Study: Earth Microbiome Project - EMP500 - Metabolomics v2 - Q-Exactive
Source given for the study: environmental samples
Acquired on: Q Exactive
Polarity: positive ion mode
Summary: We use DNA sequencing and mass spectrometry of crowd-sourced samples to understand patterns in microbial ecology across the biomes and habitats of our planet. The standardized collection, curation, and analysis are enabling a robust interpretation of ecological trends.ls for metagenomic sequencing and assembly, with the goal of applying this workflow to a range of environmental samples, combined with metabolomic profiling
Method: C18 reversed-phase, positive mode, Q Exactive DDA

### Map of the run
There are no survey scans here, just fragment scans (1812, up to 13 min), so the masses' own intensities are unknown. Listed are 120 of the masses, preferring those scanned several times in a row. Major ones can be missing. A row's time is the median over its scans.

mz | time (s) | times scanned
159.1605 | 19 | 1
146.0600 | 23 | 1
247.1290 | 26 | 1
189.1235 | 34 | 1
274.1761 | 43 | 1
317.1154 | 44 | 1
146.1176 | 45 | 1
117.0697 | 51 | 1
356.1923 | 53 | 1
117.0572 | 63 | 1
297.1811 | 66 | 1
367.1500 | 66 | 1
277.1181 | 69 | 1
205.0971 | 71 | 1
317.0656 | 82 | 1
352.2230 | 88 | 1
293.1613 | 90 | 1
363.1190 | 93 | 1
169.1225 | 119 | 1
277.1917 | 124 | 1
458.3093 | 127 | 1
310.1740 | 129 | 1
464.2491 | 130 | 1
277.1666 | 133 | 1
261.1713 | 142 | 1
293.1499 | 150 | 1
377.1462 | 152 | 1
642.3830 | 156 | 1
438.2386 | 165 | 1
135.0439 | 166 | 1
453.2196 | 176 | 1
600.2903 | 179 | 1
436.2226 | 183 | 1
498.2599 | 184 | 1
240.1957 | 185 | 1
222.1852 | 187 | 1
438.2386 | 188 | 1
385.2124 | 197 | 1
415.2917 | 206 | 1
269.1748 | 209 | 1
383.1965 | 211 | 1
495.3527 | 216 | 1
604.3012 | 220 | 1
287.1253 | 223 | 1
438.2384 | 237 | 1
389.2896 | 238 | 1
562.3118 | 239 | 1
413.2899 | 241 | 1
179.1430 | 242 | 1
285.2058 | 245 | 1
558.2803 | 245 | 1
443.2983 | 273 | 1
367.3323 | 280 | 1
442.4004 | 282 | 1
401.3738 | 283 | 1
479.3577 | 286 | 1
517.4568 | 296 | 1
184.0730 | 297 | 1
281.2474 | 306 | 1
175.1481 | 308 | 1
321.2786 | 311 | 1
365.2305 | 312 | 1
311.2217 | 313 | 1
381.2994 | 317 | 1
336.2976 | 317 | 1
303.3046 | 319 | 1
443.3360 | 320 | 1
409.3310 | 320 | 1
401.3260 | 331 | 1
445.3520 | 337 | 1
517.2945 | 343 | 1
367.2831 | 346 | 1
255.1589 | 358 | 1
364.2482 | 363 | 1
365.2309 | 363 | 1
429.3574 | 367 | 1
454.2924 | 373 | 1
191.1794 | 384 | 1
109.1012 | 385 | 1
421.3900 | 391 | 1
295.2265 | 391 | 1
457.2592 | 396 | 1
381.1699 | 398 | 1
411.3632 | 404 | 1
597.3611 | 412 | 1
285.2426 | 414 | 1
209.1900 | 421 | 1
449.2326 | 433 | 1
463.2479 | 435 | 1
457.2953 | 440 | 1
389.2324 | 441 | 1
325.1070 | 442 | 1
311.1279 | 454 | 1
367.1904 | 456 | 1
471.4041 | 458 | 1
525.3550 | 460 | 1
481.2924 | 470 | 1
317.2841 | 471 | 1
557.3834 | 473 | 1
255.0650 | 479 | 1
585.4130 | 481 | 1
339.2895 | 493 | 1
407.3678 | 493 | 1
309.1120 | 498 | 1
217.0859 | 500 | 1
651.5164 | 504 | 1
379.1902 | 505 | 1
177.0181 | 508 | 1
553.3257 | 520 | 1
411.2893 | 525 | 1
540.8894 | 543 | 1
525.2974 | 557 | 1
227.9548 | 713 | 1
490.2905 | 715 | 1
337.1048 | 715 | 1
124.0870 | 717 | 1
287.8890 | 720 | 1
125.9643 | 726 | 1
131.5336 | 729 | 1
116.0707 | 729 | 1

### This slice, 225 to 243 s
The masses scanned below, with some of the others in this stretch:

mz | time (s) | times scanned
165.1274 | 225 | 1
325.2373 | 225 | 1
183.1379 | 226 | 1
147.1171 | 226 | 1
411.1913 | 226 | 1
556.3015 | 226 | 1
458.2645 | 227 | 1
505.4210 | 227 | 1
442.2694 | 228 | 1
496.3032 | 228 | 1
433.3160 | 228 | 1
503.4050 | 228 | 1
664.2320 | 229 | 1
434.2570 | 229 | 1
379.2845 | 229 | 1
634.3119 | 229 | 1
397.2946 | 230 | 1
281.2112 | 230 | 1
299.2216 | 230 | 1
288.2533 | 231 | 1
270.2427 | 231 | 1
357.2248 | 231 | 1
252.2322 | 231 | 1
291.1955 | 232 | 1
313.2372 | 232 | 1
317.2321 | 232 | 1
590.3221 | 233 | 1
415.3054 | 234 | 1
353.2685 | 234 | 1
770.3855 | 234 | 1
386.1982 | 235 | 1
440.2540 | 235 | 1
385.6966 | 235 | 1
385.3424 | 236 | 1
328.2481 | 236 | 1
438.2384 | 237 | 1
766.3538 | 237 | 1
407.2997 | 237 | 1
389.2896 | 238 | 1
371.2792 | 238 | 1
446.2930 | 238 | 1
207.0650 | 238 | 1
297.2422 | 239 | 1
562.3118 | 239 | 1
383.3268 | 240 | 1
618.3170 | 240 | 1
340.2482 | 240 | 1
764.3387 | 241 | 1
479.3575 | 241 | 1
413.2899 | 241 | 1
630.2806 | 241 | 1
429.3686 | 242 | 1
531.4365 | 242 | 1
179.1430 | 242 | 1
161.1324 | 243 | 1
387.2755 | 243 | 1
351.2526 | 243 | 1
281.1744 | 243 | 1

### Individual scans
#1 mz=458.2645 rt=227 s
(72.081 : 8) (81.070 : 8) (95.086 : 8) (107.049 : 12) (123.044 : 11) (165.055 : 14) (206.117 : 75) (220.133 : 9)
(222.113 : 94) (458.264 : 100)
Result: The ion is C25H36N3O5+. (p = 1.00). Class: Phenols.
Peak formulas, by exact mass: 72.081 C4H10N+; 81.070 C6H9+; 95.086 C7H11+; 107.049 C7H7O+; 123.044 C7H7O2+; 165.055 C9H9O3+; 206.117 C12H16NO2+; 220.133 C13H18NO2+; 222.113 C12H16NO3+; 458.264 C25H36N3O5+ (precursor)

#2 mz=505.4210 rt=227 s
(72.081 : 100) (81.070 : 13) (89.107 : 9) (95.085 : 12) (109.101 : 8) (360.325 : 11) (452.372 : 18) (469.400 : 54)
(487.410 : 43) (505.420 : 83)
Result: C27H57N2O6+; most likely C27H56N2O6 as [M+H]+. No structure assigned. (p = 0.93). Class: Fatty Acyls.
Peak formulas, by exact mass: 72.081 C4H10N+; 81.070 C6H9+; 89.107 C4H13N2+; 95.085 C7H11+; 109.101 C8H13+; 360.325 C24H42NO+; 452.372 C27H50NO4+ (loss of 2 H2O + NH3); 469.400 C27H53N2O4+ (loss of 2 H2O); 487.410 C27H55N2O5+ (loss of H2O); 505.420 C27H57N2O6+ (precursor)

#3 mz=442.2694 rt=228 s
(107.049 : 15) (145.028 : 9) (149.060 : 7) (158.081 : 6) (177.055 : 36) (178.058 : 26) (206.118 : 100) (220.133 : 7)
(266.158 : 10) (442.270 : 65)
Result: Best ion formula, uncertain: C25H36N3O4+. (p = 0.78).
Peak formulas, by exact mass: 107.049 C7H7O+; 145.028 C9H5O2+; 149.060 C9H9O2+; 158.081 C7H12NO3+; 177.055 C10H9O3+; 206.118 C12H16NO2+; 220.133 C13H18NO2+; 442.270 C25H36N3O4+ (precursor)

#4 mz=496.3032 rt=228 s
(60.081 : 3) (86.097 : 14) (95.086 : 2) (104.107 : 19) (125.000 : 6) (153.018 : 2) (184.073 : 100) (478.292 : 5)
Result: [M+H]+ of PC 15:0, C23H46NO8P. (p = 0.94).
Peak formulas, by exact mass: 86.097 C5H12N+; 104.107 C5H14NO+; 125.000 C2H6O4P+; 184.073 C5H15NO4P+; 478.292 C23H45NO7P+ (loss of H2O)

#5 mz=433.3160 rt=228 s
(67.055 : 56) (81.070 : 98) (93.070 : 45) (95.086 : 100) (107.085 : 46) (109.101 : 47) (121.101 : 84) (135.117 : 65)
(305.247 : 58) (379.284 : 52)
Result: C23H45O7+; most likely C23H44O7 as [M+H]+. No structure assigned. (p = 0.85). Class: Fatty Acyls.
Peak formulas, by exact mass: 67.055 C5H7+; 81.070 C6H9+; 93.070 C7H9+; 95.086 C7H11+; 107.085 C8H11+; 109.101 C8H13+; 305.247 C20H33O2+; 379.284 C23H39O4+ (loss of 3 H2O)

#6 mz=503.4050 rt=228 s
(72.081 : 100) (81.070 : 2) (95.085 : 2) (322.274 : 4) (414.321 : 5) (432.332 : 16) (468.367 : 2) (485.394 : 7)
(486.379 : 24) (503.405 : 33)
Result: Best ion formula, uncertain: C27H55N2O6+. (p = 0.77).
Peak formulas, by exact mass: 72.081 C4H10N+; 414.321 C23H44NO5+ (loss of C4H11NO); 432.332 C23H46NO6+ (loss of C4H9N); 485.394 C27H53N2O5+ (loss of H2O); 486.379 C27H52NO6+ (loss of NH3); 503.405 C27H55N2O6+ (precursor)

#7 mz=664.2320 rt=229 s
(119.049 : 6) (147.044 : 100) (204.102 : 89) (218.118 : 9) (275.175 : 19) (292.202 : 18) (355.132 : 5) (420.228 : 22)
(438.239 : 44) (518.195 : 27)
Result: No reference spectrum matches. Ranked ion formulas (unconfirmed): C34H38N3O9S+, score 0.17.

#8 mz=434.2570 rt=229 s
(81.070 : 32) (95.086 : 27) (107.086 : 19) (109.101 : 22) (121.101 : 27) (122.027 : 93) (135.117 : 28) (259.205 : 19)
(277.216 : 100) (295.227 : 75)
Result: Best ion formula, uncertain: C21H40NO6S+. Another ion of the same compound would help confirm this. (p = 0.83).
Peak formulas, by exact mass: 81.070 C6H9+; 95.086 C7H11+; 107.086 C8H11+; 109.101 C8H13+; 122.027 C3H8NO2S+; 259.205 C18H27O+; 277.216 C18H29O2+; 295.227 C18H31O3+ (loss of C3H9NO3S)

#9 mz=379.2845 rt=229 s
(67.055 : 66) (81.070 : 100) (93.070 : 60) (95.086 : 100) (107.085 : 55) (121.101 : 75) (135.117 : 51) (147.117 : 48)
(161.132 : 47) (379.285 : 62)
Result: Best ion formula, uncertain: C23H39O4+.
Peak formulas, by exact mass: 67.055 C5H7+; 81.070 C6H9+; 93.070 C7H9+; 95.086 C7H11+; 107.085 C8H11+; 147.117 C11H15+; 161.132 C12H17+; 379.285 C23H39O4+ (precursor)

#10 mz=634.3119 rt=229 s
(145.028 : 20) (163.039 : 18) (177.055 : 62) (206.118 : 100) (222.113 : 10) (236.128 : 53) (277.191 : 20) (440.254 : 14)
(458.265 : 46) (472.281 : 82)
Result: Best ion formula, uncertain: C35H44N3O8+. (p = 0.56).
Peak formulas, by exact mass: 145.028 C9H5O2+; 163.039 C9H7O3+; 177.055 C10H9O3+; 206.118 C12H16NO2+; 222.113 C12H16NO3+; 236.128 C13H18NO3+; 277.191 C16H25N2O2+; 440.254 C25H34N3O4+ (loss of C10H10O4); 458.265 C25H36N3O5+ (loss of C10H8O3); 472.281 C26H38N3O5+ (loss of C9H6O3)

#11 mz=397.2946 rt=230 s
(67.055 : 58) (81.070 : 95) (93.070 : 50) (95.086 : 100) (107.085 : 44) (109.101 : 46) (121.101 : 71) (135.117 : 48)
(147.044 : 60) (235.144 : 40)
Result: Best ion formula, uncertain: C23H41O5+.
Peak formulas, by exact mass: 67.055 C5H7+; 81.070 C6H9+; 93.070 C7H9+; 95.086 C7H11+; 107.085 C8H11+; 109.101 C8H13+; 147.044 C9H7O2+

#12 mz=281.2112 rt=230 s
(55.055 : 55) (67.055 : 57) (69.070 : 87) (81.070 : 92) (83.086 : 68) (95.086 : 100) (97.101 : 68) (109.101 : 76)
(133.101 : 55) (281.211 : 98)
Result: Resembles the [M+H-H2O]+ spectrum of MG 16:1 (m/z 311.2581); the precursor differs by -C2H6. That gives C17H29O3+. The scaffold is a hypothesis.
Peak formulas, by exact mass: 55.055 C4H7+; 67.055 C5H7+; 69.070 C5H9+; 81.070 C6H9+; 83.086 C6H11+ (loss of C11H18O3); 95.086 C7H11+ (loss of C10H18O3); 97.101 C7H13+ (loss of C10H16O3); 109.101 C8H13+ (loss of C9H16O3); 281.211 C17H29O3+ (precursor)

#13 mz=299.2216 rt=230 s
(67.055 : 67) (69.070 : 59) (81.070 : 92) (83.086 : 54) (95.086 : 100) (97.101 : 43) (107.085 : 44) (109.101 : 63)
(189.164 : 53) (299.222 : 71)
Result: Tentatively the lipid MG 14:1;O (C17H32O5, [M+H-H2O]+). (p = 0.60).
Peak formulas, by exact mass: 67.055 C5H7+; 69.070 C5H9+; 81.070 C6H9+; 83.086 C6H11+; 95.086 C7H11+; 97.101 C7H13+; 107.085 C8H11+ (loss of C9H20O4); 109.101 C8H13+ (loss of C9H18O4); 189.164 C14H21+; 299.222 C17H31O4+ (precursor)

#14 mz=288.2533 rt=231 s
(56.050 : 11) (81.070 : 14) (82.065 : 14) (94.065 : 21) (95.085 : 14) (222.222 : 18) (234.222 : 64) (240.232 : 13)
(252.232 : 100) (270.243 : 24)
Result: C16H34NO3+; most likely C16H33NO3 as [M+H]+. No structure assigned. (p = 0.99).
Peak formulas, by exact mass: 56.050 C3H6N+; 81.070 C6H9+; 82.065 C5H8N+; 94.065 C6H8N+; 95.085 C7H11+; 222.222 C15H28N+; 234.222 C16H28N+ (loss of 3 H2O); 240.232 C15H30NO+ (loss of CH4O2); 252.232 C16H30NO+ (loss of 2 H2O); 270.243 C16H32NO2+ (loss of H2O)

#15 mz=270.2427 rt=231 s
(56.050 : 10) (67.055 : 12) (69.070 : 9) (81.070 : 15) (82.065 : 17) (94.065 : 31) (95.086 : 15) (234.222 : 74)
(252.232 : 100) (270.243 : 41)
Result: Appears at about the same time as scan 14, and together they fit one molecule, C16H33NO3, as [M+H]+ there and [M+H-H2O]+ here. So this ion is probably C16H32NO2+.
Peak formulas, by exact mass: 56.050 C3H6N+; 67.055 C5H7+; 69.070 C5H9+; 81.070 C6H9+ (loss of C10H23NO2); 82.065 C5H8N+ (loss of C11H24O2); 94.065 C6H8N+; 95.086 C7H11+ (loss of C9H21NO2); 234.222 C16H28N+ (loss of 2 H2O); 252.232 C16H30NO+ (loss of H2O); 270.243 C16H32NO2+ (precursor)

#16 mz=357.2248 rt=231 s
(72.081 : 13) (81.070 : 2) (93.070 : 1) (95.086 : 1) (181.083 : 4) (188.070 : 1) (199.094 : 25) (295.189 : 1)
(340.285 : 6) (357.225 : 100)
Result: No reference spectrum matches. No confident formula. By mass alone: 81.070 C6H9+, 72.081 C4H10N+.

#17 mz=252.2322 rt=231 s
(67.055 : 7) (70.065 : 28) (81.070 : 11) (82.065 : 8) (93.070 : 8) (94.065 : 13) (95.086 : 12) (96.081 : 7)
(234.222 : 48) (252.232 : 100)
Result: Comes out with scan 14, and the two masses fit one molecule, C16H33NO3, as [M+H]+ there and [M+H-2H2O]+ here. So this ion is probably C16H30NO+.
Peak formulas, by exact mass: 67.055 C5H7+ (loss of C11H23NO); 70.065 C4H8N+ (loss of C12H22O); 81.070 C6H9+ (loss of C10H21NO); 82.065 C5H8N+ (loss of C11H22O); 93.070 C7H9+ (loss of C9H21NO); 94.065 C6H8N+ (loss of C10H22O); 95.086 C7H11+ (loss of C9H19NO); 96.081 C6H10N+ (loss of C10H20O); 234.222 C16H28N+ (loss of H2O); 252.232 C16H30NO+ (precursor)

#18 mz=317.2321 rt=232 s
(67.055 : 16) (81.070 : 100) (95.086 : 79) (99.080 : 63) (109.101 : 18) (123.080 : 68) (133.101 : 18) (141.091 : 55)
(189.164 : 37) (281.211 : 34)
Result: Elutes with scan 13, and together they fit one molecule, C17H32O5, as [M+H-H2O]+ there and [M+H]+ here. So this ion is probably C17H33O5+.
Peak formulas, by exact mass: 67.055 C5H7+; 81.070 C6H9+; 95.086 C7H11+; 99.080 C6H11O+; 109.101 C8H13+; 123.080 C8H11O+; 141.091 C8H13O2+ (loss of C9H20O3); 281.211 C17H29O3+ (loss of 2 H2O)

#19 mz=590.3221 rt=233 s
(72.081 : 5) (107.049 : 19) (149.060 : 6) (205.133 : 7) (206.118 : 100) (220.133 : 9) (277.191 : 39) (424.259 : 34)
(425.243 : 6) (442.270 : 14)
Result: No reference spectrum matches. Ranked ion formulas (unconfirmed): C34H44N3O6+, score 0.37. By mass alone: 107.049 C7H7O+.

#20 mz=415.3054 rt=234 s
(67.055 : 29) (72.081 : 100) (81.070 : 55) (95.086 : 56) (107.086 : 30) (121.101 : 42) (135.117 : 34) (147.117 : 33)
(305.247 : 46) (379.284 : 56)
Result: The ion is C23H43O6+. (p = 0.99).
Peak formulas, by exact mass: 67.055 C5H7+; 81.070 C6H9+; 95.086 C7H11+; 107.086 C8H11+; 147.117 C11H15+; 305.247 C20H33O2+; 379.284 C23H39O4+ (loss of 2 H2O)

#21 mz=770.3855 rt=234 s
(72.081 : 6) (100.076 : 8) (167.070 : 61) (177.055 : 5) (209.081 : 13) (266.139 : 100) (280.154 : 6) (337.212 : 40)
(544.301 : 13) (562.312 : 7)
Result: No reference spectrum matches. No confident formula. By mass alone: 167.070 C9H11O3+, 100.076 C5H10NO+, 72.081 C4H10N+.

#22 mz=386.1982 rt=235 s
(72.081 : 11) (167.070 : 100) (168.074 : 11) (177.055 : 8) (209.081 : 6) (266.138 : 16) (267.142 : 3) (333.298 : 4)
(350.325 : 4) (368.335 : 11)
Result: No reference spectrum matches. No confident formula. By mass alone: 167.070 C9H11O3+, 72.081 C4H10N+.

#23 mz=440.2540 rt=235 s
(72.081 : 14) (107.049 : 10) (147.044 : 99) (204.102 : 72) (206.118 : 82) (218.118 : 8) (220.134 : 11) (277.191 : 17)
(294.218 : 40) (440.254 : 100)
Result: C25H34N3O4+; most likely C25H33N3O4 as [M+H]+. No structure assigned. (p = 0.95).
Chance of each structure for C25H33N3O4 [M+H]+: O=C(C=Cc1ccc(O)cc1)NCCCCNCCCNC(=O)CCc1ccc(O)cc1 (in silico) (0.14); not listed (0.86)
Peak formulas, by exact mass: 72.081 C4H10N+; 107.049 C7H7O+; 147.044 C9H7O2+; 204.102 C12H14NO2+; 206.118 C12H16NO2+; 218.118 C13H16NO2+; 220.134 C13H18NO2+; 277.191 C16H25N2O2+ (loss of C9H9NO2); 294.218 C16H28N3O2+ (loss of C9H6O2); 440.254 C25H34N3O4+ (precursor)

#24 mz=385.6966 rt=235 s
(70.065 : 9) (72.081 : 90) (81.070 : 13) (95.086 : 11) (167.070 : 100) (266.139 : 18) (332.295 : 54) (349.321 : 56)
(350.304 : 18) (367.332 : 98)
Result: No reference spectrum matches. No confident formula. By mass alone: 167.070 C9H11O3+, 95.086 C7H11+, 81.070 C6H9+, 72.081 C4H10N+, 70.065 C4H8N+.

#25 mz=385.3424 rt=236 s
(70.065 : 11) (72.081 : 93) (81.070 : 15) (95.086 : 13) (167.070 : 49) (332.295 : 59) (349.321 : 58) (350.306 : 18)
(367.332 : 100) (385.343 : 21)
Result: C22H45N2O3+; most likely C22H44N2O3 as [M+H]+. No structure assigned. (p = 0.90).
Peak formulas, by exact mass: 70.065 C4H8N+; 72.081 C4H10N+; 81.070 C6H9+; 95.086 C7H11+; 167.070 C9H11O3+; 332.295 C22H38NO+ (loss of 2 H2O + NH3); 349.321 C22H41N2O+ (loss of 2 H2O); 350.306 C22H40NO2+ (loss of H2O + NH3); 367.332 C22H43N2O2+ (loss of H2O); 385.343 C22H45N2O3+ (precursor)

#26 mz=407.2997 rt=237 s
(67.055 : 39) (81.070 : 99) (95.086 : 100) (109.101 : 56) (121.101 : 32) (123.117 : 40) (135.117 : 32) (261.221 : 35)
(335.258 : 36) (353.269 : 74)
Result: Tentatively the lipid MG 18:0;O3 (C21H42O7, [M+H]+). (p = 0.51).
Peak formulas, by exact mass: 67.055 C5H7+; 81.070 C6H9+; 95.086 C7H11+; 109.101 C8H13+; 261.221 C18H29O+; 335.258 C21H35O3+; 353.269 C21H37O4+ (loss of 3 H2O)

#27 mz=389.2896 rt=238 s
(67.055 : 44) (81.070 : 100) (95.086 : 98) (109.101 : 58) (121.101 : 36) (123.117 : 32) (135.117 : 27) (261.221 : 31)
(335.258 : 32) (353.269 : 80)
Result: Appears at about the same time as scan 26, and the two masses fit one molecule, C21H42O7, as [M+H]+ there and [M+H-H2O]+ here. So this ion is probably C21H41O6+.
Peak formulas, by exact mass: 67.055 C5H7+; 81.070 C6H9+; 95.086 C7H11+; 109.101 C8H13+; 261.221 C18H29O+; 335.258 C21H35O3+ (loss of 3 H2O); 353.269 C21H37O4+ (loss of 2 H2O)

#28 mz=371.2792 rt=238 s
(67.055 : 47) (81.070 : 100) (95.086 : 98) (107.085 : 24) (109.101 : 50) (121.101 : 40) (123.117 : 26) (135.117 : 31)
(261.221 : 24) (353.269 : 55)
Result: Comes out with scan 26, and the two masses fit one molecule, C21H42O7, as [M+H]+ there and [M+H-2H2O]+ here. The ion is then C21H39O5+.
Peak formulas, by exact mass: 67.055 C5H7+; 81.070 C6H9+; 95.086 C7H11+; 107.085 C8H11+; 109.101 C8H13+; 261.221 C18H29O+; 353.269 C21H37O4+ (loss of H2O)

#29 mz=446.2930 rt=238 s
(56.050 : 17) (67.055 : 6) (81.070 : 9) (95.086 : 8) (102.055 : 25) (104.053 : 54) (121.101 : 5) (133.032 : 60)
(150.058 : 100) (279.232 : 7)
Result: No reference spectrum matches. Ranked ion formulas (unconfirmed): C23H44NO5S+, score 0.83. Top candidate: [M+H]+ of C23H43NO5S. If C23H44NO5S+: assigned ions: 279.232 C18H31O2+, 150.058 C5H12NO2S+, 133.032 C5H9O2S+, 104.053 C4H10NS+, 102.055 C4H8NO2+, 95.086 C7H11+, 81.070 C6H9+, 67.055 C5H7+, 56.050 C3H6N+.

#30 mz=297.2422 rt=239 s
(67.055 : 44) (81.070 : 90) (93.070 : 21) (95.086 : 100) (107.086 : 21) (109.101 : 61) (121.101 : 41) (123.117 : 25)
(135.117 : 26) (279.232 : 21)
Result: Tentatively the lipid FA 18:1;O2 (C18H34O4, [M+H-H2O]+). (p = 0.55).
Peak formulas, by exact mass: 67.055 C5H7+; 81.070 C6H9+; 93.070 C7H9+; 95.086 C7H11+; 107.086 C8H11+ (loss of C10H22O3); 109.101 C8H13+ (loss of C10H20O3); 279.232 C18H31O2+ (loss of H2O)

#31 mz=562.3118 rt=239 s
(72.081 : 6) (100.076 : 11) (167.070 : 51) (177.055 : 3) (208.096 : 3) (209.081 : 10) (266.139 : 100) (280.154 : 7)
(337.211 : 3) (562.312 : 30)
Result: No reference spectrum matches. Ranked ion formulas (unconfirmed): C29H44N3O8+, score 0.65. Top candidate: [M+H]+ of C29H43N3O8. If C29H44N3O8+: fragment formulas: 280.154 C15H22NO4+, 266.139 C14H20NO4+, 209.081 C11H13O4+, 167.070 C9H11O3+, 100.076 C5H10NO+, 72.081 C4H10N+.

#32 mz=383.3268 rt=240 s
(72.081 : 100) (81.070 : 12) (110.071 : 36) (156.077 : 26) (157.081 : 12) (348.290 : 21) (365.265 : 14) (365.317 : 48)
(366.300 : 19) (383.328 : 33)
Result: C22H43N2O3+; most likely C22H42N2O3 as [M+H]+. No structure assigned. (p = 0.93).
Peak formulas, by exact mass: 72.081 C4H10N+; 81.070 C6H9+; 348.290 C22H38NO2+ (loss of H2O + NH3); 365.317 C22H41N2O2+ (loss of H2O); 366.300 C22H40NO3+ (loss of NH3); 383.328 C22H43N2O3+ (precursor)

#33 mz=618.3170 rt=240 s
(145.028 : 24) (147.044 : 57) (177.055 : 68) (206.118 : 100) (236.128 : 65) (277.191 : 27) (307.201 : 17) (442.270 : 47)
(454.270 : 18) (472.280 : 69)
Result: C35H44N3O7+; most likely C35H43N3O7 as [M+H]+. No structure assigned. (p = 0.91). Class: Cinnamic acids and derivatives.
Peak formulas, by exact mass: 145.028 C9H5O2+; 147.044 C9H7O2+; 177.055 C10H9O3+; 206.118 C12H16NO2+; 236.128 C13H18NO3+; 277.191 C16H25N2O2+; 307.201 C17H27N2O3+; 442.270 C25H36N3O4+ (loss of C10H8O3); 454.270 C26H36N3O4+ (loss of C9H8O3); 472.280 C26H38N3O5+ (loss of C9H6O2)

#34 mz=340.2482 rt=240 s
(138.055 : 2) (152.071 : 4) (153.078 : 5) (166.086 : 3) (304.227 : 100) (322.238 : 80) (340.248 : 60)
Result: C19H34NO4+; most likely C19H33NO4 as [M+H]+. No structure assigned. (p = 0.86).
Peak formulas, by exact mass: 304.227 C19H30NO2+ (loss of 2 H2O); 322.238 C19H32NO3+ (loss of H2O); 340.248 C19H34NO4+ (precursor)

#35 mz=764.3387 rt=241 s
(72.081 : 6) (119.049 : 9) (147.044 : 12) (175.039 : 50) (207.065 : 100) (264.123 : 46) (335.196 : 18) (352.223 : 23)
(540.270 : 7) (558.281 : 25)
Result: C40H50N3O12+; most likely C40H49N3O12 as [M+H]+. No structure assigned. (p = 0.95).
Chance of each structure for C40H49N3O12 [M+H]+: COc1cc(C=CC(=O)NCCCCN(CCCNC(=O)C=Cc2cc(OC)c(O)c(OC)c2)C(=O)C=Cc2cc(OC)c(O)c(OC)c2)cc(OC)c1O (in silico) (0.19); not listed (0.81)
Peak formulas, by exact mass: 72.081 C4H10N+; 119.049 C8H7O+; 147.044 C9H7O2+; 175.039 C10H7O3+; 207.065 C11H11O4+; 264.123 C14H18NO4+; 335.196 C18H27N2O4+; 352.223 C18H30N3O4+; 540.270 C29H38N3O7+; 558.281 C29H40N3O8+

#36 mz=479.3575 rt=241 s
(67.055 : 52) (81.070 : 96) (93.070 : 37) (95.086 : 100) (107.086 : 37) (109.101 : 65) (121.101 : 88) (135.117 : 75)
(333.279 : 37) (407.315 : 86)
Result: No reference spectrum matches. No confident formula. By mass alone: 109.101 C8H13+, 107.086 C8H11+, 95.086 C7H11+, 93.070 C7H9+, 81.070 C6H9+, 67.055 C5H7+.

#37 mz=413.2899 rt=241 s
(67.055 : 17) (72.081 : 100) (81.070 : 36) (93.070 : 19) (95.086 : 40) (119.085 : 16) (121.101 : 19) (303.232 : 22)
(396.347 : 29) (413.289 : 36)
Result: The ion is C23H41O6+. (p = 0.94).
Peak formulas, by exact mass: 67.055 C5H7+; 81.070 C6H9+; 93.070 C7H9+; 95.086 C7H11+; 119.085 C9H11+; 303.232 C20H31O2+; 413.289 C23H41O6+ (precursor)

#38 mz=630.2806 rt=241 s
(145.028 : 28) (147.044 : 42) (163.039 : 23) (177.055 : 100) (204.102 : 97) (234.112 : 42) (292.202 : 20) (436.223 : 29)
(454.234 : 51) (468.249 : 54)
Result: [M+H]+ of C35H39N3O8; a weak lead is COc1cc(C=CC(=O)NCCCCN(CCCNC(=O)C=Cc2ccc(O)cc2)C(=O)C=Cc2ccc(O)c(O)c2)ccc1O or something close to it. (p = 0.52). Class: Cinnamic acids and derivatives.
Chance of each structure for C35H39N3O8 [M+H]+: COc1cc(C=CC(=O)NCCCCN(CCCNC(=O)C=Cc2ccc(O)cc2)C(=O)C=Cc2ccc(O)c(O)c2)ccc1O (0.35); COc1cc(C=CC(=O)NCCCN(CCCCNC(=O)C=Cc2ccc(O)cc2)C(=O)C=Cc2ccc(O)c(O)c2)ccc1O (0.18); COc1cc(C=CC(=O)N(CCCCN(CCCN)C(=O)C=Cc2ccc(O)cc2)C(=O)C=Cc2ccc(O)c(O)c2)ccc1O (0.03); not listed (0.44)
Peak formulas, by exact mass: 145.028 C9H5O2+; 147.044 C9H7O2+; 163.039 C9H7O3+; 177.055 C10H9O3+; 204.102 C12H14NO2+; 234.112 C13H16NO3+; 292.202 C16H26N3O2+; 436.223 C25H30N3O4+ (loss of C10H10O4); 454.234 C25H32N3O5+ (loss of C10H8O3); 468.249 C26H34N3O5+ (loss of C9H6O3)

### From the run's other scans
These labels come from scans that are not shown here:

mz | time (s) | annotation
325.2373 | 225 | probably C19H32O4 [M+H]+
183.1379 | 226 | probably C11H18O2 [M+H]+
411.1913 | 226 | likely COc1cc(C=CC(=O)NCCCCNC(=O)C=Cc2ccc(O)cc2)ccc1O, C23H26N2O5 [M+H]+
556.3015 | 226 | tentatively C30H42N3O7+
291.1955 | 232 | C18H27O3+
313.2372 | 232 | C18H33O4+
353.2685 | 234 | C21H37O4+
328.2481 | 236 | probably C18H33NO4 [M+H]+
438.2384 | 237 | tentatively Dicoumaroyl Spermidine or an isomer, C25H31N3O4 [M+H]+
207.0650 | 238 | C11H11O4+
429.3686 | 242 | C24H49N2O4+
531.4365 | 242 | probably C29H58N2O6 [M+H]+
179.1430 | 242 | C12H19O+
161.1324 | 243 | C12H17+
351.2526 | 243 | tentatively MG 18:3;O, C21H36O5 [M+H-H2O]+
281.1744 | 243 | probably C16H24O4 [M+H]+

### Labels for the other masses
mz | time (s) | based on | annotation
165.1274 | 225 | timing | probably [M+H-H2O]+ of the molecule that gives 183.1379 (C11H18O2)
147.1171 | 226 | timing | probably [M+H-2H2O]+ of the molecule that gives 183.1379 (C11H18O2)
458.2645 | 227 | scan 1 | C25H36N3O5+
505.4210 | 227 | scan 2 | probably C27H56N2O6 [M+H]+
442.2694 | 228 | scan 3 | tentatively C25H36N3O4+
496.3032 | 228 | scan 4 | PC 15:0, C23H46NO8P [M+H]+
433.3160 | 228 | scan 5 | probably C23H44O7 [M+H]+
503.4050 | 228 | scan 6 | tentatively C27H55N2O6+
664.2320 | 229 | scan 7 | unknown
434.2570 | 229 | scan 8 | tentatively C21H40NO6S+
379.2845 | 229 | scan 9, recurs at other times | tentatively C23H39O4+ (perhaps background, or a peak's tail)
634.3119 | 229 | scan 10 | tentatively C35H44N3O8+
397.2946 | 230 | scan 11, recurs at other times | tentatively C23H41O5+ (perhaps background, or a peak's tail)
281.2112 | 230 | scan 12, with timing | probably [M+H-2H2O]+ of the molecule that gives 299.2216 (tentatively MG 14:1;O)
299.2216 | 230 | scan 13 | tentatively MG 14:1;O, C17H32O5 [M+H-H2O]+
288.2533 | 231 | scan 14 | probably C16H33NO3 [M+H]+
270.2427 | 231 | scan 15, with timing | probably [M+H-H2O]+ of the molecule that gives 288.2533 (C16H33NO3)
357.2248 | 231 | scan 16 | unknown
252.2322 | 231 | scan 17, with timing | probably [M+H-2H2O]+ of the molecule that gives 288.2533 (C16H33NO3)
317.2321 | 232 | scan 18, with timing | probably [M+H]+ of the molecule that gives 299.2216 (tentatively MG 14:1;O)
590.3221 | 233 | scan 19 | unknown
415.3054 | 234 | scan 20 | C23H43O6+
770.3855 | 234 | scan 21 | unknown
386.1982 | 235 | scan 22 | unknown
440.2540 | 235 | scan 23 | probably C25H33N3O4 [M+H]+
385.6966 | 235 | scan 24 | unknown
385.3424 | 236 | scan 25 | probably C22H44N2O3 [M+H]+
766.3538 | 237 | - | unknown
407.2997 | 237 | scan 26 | tentatively MG 18:0;O3, C21H42O7 [M+H]+
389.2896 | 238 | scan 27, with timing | probably [M+H-H2O]+ of the molecule that gives 407.2997 (tentatively MG 18:0;O3)
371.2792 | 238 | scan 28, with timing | probably [M+H-2H2O]+ of the molecule that gives 407.2997 (tentatively MG 18:0;O3)
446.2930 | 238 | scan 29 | unknown
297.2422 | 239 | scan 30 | tentatively FA 18:1;O2, C18H34O4 [M+H-H2O]+
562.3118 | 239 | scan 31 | unknown
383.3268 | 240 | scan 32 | probably C22H42N2O3 [M+H]+
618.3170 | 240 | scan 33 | probably C35H43N3O7 [M+H]+
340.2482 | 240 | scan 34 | probably C19H33NO4 [M+H]+
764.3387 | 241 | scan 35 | probably C40H49N3O12 [M+H]+
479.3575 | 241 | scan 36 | unknown
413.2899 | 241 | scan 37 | C23H41O6+
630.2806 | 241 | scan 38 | tentatively COc1cc(C=CC(=O)NCCCCN(CCCNC(=O)C=Cc2ccc(O)cc2)C(=O)C=Cc2ccc(O)c(O)c2)ccc1O or an isomer, C35H39N3O8 [M+H]+
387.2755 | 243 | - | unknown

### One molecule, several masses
- At 226 s, 3 masses probably come from one molecule, C11H18O2: 183.1379 [M+H]+, 165.1274 [M+H-H2O]+ and 147.1171 [M+H-2H2O]+.
- At 230 s, 3 masses probably come from one molecule, tentatively MG 14:1;O (C17H32O5): 299.2216 [M+H-H2O]+, 317.2321 [M+H]+ and 281.2112 [M+H-2H2O]+.
- At 231 s, 3 masses probably come from one molecule, C16H33NO3: 288.2533 [M+H]+, 270.2427 [M+H-H2O]+ and 252.2322 [M+H-2H2O]+.
- At 237 s, 3 masses probably come from one molecule, tentatively MG 18:0;O3 (C21H42O7): 407.2997 [M+H]+, 389.2896 [M+H-H2O]+ and 371.2792 [M+H-2H2O]+.